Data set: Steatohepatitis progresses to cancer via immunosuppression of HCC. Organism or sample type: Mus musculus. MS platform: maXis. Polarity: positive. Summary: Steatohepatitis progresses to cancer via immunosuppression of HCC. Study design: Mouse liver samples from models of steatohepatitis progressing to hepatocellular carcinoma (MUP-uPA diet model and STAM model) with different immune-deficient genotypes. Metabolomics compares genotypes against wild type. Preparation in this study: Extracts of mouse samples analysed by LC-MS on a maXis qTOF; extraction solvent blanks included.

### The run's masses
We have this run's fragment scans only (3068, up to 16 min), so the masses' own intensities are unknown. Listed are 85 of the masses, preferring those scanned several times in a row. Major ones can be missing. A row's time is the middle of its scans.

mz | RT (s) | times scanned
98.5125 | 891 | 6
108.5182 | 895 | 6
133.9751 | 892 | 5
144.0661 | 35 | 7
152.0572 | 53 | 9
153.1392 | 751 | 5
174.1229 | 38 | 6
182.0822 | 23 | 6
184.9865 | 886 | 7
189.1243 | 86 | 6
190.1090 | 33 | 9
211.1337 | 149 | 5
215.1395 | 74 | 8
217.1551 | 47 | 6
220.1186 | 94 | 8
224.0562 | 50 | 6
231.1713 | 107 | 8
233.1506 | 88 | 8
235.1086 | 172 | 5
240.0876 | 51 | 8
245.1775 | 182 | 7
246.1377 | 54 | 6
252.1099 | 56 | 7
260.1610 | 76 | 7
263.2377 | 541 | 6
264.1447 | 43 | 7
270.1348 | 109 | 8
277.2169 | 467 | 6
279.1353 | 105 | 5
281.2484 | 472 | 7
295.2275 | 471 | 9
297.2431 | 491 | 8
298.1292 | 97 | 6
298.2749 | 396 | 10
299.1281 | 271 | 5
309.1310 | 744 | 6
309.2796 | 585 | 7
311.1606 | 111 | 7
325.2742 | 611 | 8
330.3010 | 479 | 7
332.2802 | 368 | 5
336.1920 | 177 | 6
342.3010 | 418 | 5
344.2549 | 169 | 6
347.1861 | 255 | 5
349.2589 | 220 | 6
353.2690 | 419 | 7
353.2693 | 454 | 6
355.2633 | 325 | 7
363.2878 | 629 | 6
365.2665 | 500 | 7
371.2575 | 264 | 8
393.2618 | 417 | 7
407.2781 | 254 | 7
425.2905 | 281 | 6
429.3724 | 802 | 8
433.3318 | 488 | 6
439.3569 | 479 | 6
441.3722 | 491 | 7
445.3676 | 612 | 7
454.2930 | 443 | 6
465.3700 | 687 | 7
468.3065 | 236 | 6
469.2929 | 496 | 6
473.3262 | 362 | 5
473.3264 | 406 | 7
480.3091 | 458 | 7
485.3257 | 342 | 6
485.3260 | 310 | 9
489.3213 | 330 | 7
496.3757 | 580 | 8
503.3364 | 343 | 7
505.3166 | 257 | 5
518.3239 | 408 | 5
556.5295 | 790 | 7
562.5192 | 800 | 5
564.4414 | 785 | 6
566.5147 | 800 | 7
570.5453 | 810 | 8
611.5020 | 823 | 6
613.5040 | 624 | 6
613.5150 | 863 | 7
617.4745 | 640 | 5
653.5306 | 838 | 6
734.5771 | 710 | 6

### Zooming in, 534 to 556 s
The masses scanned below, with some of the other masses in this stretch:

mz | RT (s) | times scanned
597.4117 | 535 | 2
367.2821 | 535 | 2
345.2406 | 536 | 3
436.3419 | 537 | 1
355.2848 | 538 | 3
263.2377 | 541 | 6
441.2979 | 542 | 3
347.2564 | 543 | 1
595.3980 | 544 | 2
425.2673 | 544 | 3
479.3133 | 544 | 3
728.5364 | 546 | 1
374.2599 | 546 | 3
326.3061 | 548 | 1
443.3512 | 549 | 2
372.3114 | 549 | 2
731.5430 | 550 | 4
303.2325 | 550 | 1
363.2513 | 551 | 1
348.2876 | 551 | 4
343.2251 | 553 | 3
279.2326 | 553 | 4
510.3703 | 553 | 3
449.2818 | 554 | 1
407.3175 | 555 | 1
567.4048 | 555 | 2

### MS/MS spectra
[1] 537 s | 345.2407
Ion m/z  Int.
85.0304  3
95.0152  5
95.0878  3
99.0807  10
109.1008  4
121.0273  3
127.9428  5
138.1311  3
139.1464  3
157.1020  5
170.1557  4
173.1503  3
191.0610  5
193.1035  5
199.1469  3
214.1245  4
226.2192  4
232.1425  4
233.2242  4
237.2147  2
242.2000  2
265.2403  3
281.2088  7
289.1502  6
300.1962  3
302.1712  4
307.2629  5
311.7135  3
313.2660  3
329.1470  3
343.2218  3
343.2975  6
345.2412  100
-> Best ion formula, uncertain: C22H33O3+. A better scan would help confirm this.

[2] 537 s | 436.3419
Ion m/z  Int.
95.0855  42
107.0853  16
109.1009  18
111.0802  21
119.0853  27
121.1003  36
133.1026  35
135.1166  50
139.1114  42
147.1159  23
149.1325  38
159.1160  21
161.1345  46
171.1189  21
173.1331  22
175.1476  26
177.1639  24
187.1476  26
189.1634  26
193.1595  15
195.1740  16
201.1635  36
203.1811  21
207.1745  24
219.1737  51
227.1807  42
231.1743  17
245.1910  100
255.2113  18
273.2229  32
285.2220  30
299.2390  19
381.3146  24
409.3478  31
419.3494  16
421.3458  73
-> Best ion formula, uncertain: C26H46NO4+. A better scan would help confirm this.
Peak formulas, by exact mass:
m/z 95.0855 C7H11+
m/z 107.0853 C8H11+
m/z 109.1009 C8H13+
m/z 111.0802 C7H11O+
m/z 119.0853 C9H11+
m/z 121.1003 C9H13+
m/z 133.1026 C10H13+
m/z 135.1166 C10H15+
m/z 139.1114 C9H15O+
m/z 147.1159 C11H15+
m/z 149.1325 C11H17+
m/z 159.1160 C12H15+
m/z 173.1331 C13H17+
m/z 175.1476 C13H19+
m/z 177.1639 C13H21+
m/z 187.1476 C14H19+
m/z 189.1634 C14H21+
m/z 193.1595 C13H21O+
m/z 195.1740 C13H23O+
m/z 201.1635 C15H21+
m/z 203.1811 C15H23+
m/z 207.1745 C14H23O+
m/z 219.1737 C15H23O+
m/z 227.1807 C17H23+
m/z 231.1743 C16H23O+
m/z 245.1910 C17H25O+ (loss of C9H21NO3)
m/z 273.2229 C19H29O+ (loss of C7H17NO3)

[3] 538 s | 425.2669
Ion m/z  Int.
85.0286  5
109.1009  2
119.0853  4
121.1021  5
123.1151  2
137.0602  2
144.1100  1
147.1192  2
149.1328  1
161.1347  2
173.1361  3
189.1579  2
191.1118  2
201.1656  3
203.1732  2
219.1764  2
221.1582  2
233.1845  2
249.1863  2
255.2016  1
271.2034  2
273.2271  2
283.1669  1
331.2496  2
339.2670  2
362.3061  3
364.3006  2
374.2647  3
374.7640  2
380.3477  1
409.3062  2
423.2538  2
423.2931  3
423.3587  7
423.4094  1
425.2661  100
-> Best ion formula, uncertain: C25H38NaO4+. Another ion of the same compound would help confirm this.

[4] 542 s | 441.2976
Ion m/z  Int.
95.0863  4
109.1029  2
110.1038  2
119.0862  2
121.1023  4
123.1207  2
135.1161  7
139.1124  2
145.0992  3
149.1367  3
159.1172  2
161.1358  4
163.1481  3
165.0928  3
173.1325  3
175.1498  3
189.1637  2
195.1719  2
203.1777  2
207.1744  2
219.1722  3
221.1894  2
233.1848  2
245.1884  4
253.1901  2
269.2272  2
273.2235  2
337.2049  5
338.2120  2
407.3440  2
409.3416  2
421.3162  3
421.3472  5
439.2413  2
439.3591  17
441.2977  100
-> Best ion formula, uncertain: C21H46O7P+. A better scan would help confirm this.

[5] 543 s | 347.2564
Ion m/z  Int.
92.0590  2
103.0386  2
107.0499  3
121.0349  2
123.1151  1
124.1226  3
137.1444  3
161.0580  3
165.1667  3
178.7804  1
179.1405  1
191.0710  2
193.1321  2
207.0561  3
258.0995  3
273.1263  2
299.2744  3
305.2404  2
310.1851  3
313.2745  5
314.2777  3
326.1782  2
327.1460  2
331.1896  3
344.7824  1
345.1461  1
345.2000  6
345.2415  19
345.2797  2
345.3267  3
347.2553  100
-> Best ion formula, uncertain: C20H36NaO3+. Another ion of the same compound would help confirm this.

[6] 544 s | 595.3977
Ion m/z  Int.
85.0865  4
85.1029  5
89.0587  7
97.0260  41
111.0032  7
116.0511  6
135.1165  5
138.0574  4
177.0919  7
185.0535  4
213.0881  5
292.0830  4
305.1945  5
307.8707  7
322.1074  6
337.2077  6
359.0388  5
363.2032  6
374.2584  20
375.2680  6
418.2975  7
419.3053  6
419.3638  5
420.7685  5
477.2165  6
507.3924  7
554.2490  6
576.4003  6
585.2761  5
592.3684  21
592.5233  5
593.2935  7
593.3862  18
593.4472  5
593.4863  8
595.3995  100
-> Mass differences fit C6H8O6 to 419.3638. Low-mass fragments fit 89.0587 C4H9O2+. Commonly read as 89.0587 (polyethylene glycol unit), though other structures fit.

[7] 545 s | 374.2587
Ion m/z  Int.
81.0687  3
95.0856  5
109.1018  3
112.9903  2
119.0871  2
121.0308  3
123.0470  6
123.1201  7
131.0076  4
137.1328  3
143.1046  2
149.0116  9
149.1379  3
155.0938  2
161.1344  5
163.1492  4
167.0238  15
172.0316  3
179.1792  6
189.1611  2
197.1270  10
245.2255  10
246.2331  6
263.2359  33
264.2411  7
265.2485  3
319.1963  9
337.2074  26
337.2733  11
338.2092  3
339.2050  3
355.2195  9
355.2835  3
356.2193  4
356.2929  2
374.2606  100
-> Low-mass fragments fit 163.1492 C12H19+, 137.1328 C10H17+, 119.0871 C9H11+, 109.1018 C8H13+, 95.0856 C7H11+.

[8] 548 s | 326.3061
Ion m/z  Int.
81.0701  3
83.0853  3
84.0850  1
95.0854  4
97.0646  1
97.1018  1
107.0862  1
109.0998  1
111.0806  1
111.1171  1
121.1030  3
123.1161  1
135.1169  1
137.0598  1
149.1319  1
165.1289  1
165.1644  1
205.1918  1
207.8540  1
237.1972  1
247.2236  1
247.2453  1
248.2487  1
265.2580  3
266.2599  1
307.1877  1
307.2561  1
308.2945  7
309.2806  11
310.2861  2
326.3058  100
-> Tentatively the lipid NAE 18:1 (C20H39NO2, [M+H]+).
Peak formulas, by exact mass:
m/z 81.0701 C6H9+
m/z 83.0853 C6H11+
m/z 95.0854 C7H11+
m/z 97.0646 C6H9O+
m/z 97.1018 C7H13+
m/z 107.0862 C8H11+
m/z 111.0806 C7H11O+
m/z 111.1171 C8H15+
m/z 123.1161 C9H15+
m/z 135.1169 C10H15+
m/z 149.1319 C11H17+
m/z 165.1289 C11H17O+
m/z 165.1644 C12H21+ (loss of C8H19NO2)
m/z 308.2945 C20H38NO+ (loss of H2O)
m/z 309.2806 C20H37O2+ (loss of NH3)
m/z 326.3058 precursor

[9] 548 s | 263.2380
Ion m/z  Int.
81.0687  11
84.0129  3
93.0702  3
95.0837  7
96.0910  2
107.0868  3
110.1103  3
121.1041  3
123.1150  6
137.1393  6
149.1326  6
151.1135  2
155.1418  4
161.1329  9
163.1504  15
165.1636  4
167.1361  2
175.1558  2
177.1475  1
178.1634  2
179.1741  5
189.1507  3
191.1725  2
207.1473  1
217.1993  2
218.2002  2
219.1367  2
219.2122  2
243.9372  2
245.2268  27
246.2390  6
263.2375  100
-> Composition C18H31O+; not identified further.

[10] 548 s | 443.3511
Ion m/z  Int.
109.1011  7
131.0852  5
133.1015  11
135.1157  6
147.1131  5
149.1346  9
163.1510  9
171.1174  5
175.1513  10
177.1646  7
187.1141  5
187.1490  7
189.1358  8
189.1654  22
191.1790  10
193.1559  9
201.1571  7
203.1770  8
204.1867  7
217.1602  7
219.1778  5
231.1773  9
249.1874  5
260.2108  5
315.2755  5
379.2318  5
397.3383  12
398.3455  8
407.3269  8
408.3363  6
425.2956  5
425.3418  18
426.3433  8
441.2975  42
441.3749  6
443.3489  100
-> Composition C29H47O3+; not identified further.

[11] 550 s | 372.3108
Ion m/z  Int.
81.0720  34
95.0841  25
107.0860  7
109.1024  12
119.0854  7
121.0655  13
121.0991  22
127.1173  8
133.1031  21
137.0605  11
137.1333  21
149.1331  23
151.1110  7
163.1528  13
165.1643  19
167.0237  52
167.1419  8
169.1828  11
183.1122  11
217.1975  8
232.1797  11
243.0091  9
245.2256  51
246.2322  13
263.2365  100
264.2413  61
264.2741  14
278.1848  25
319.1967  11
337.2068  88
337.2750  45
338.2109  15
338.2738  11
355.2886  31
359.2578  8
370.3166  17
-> Best ion formula, uncertain: C21H42NO4+. A better scan would help confirm this. Much of the strong signal is not assigned to this ion.

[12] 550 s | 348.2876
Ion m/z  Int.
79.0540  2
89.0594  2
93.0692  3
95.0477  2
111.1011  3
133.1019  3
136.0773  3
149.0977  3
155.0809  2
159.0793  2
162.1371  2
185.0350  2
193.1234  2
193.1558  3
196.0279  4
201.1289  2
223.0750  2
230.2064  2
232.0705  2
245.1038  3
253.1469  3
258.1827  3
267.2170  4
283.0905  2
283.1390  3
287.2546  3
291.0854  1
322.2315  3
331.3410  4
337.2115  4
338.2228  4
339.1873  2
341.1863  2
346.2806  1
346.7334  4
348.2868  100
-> Elutes with scan 8, and together they fit one molecule, C20H39NO2, as [M+H]+ there and [M+Na]+ here. That would make the ion C20H39NNaO2+.

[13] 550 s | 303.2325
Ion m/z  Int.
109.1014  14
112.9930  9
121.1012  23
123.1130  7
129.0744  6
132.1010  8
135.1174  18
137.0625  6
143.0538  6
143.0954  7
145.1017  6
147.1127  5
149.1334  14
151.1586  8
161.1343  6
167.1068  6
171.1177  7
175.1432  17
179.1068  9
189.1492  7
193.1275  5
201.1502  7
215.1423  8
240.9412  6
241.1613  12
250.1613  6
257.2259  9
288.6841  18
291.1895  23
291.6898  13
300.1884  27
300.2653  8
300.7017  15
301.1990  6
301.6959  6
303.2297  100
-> Composition C20H31O2+; not identified further.

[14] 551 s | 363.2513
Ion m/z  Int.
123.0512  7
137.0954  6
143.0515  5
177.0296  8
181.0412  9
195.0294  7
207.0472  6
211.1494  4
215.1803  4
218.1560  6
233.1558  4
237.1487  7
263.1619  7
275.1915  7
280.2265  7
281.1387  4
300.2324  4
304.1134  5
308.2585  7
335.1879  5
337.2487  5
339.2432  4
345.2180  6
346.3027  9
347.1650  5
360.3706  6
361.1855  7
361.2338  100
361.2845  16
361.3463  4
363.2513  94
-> Best ion formula, uncertain: C20H36NaO4+. A better scan would help confirm this.

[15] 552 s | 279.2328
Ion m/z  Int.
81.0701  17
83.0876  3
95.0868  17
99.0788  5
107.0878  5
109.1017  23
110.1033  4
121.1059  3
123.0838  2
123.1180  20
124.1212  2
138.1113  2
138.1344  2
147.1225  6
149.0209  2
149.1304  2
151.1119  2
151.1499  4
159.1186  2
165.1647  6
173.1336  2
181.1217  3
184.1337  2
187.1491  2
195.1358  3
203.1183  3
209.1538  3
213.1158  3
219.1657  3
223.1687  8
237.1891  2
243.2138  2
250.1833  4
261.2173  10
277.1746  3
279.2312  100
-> C18H31O2+; most likely C18H30O2 as [M+H]+. No structure assigned.
Peak formulas, by exact mass:
m/z 81.0701 C6H9+ (loss of C12H22O2)
m/z 95.0868 C7H11+ (loss of C11H20O2)
m/z 109.1017 C8H13+ (loss of C10H18O2)
m/z 123.1180 C9H15+ (loss of C9H16O2)
m/z 151.1119 C10H15O+ (loss of C8H16O)
m/z 165.1647 C12H21+ (loss of C6H10O2)
m/z 181.1217 C11H17O2+ (loss of C7H14)
m/z 209.1538 C13H21O2+ (loss of C5H10)
m/z 223.1687 C14H23O2+ (loss of C4H8)
m/z 279.2312 precursor

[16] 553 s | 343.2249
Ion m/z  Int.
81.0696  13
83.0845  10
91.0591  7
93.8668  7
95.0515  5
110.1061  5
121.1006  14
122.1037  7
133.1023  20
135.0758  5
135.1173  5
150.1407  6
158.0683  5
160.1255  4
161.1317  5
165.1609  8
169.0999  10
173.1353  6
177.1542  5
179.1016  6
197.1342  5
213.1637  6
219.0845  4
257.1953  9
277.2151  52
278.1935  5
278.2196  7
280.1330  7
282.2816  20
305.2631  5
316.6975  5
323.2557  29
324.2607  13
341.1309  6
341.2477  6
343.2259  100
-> C20H32NaO3+; most likely C20H32O3 as [M+Na]+. No structure assigned. A better scan would help confirm this.
Peak formulas, by exact mass:
m/z 81.0696 C6H9+
m/z 83.0845 C6H11+
m/z 121.1006 C9H13+
m/z 133.1023 C10H13+
m/z 135.1173 C10H15+
m/z 213.1637 C16H21+
m/z 343.2259 precursor

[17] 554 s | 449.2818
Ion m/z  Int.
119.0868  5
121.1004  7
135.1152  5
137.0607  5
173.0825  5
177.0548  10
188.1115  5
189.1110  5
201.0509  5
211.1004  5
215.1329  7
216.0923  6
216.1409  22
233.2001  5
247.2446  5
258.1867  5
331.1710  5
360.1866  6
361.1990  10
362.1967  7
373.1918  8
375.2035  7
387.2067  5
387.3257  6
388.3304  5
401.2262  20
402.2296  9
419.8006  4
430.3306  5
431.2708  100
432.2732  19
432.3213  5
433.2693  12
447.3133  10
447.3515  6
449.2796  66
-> Best ion formula, uncertain: C28H37N2O3+. A better scan would help confirm this.
Peak formulas, by exact mass:
m/z 119.0868 C9H11+
m/z 121.1004 C9H13+
m/z 137.0607 C8H9O2+
m/z 177.0548 C10H9O3+
m/z 233.2001 C15H25N2+
m/z 247.2446 C18H31+
m/z 258.1867 C17H24NO+ (loss of C11H13NO2)
m/z 331.1710 C23H23O2+ (loss of C5H14N2O)
m/z 387.2067 C25H27N2O2+
m/z 401.2262 C26H29N2O2+
m/z 431.2708 C28H35N2O2+ (loss of H2O)
m/z 449.2796 precursor

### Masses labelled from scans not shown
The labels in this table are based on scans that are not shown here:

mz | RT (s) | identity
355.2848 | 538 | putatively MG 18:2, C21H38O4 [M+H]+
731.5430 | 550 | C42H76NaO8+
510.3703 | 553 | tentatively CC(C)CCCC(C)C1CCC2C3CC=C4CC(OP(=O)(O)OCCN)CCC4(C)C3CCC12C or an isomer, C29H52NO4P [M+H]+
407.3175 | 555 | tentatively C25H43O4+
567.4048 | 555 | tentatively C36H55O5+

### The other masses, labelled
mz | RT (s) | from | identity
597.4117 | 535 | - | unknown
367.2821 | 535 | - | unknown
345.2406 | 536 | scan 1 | tentatively C22H33O3+
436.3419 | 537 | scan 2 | tentatively C26H46NO4+
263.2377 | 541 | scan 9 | probably C18H31O+
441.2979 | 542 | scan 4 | tentatively C21H46O7P+
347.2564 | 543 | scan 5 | tentatively C20H36NaO3+
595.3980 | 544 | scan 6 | unknown
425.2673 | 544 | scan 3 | tentatively C25H38NaO4+
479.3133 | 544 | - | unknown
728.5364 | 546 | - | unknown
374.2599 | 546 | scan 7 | unknown
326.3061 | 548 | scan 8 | tentatively NAE 18:1, C20H39NO2 [M+H]+
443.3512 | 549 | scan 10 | probably C29H47O3+
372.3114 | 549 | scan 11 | tentatively C21H42NO4+ (the spectrum may be mixed)
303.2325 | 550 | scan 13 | probably C20H31O2+
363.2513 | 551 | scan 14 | tentatively C20H36NaO4+
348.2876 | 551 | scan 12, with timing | probably [M+Na]+ of the molecule that gives 326.3061 (tentatively NAE 18:1)
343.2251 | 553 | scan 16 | probably C20H32O3 [M+Na]+
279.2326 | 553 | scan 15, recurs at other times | probably C18H30O2 [M+H]+ (perhaps background, or a peak's tail)
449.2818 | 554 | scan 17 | tentatively C28H37N2O3+

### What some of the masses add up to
- At 548 s, 2 masses probably come from one molecule, tentatively NAE 18:1 (C20H39NO2): 326.3061 [M+H]+ and 348.2876 [M+Na]+.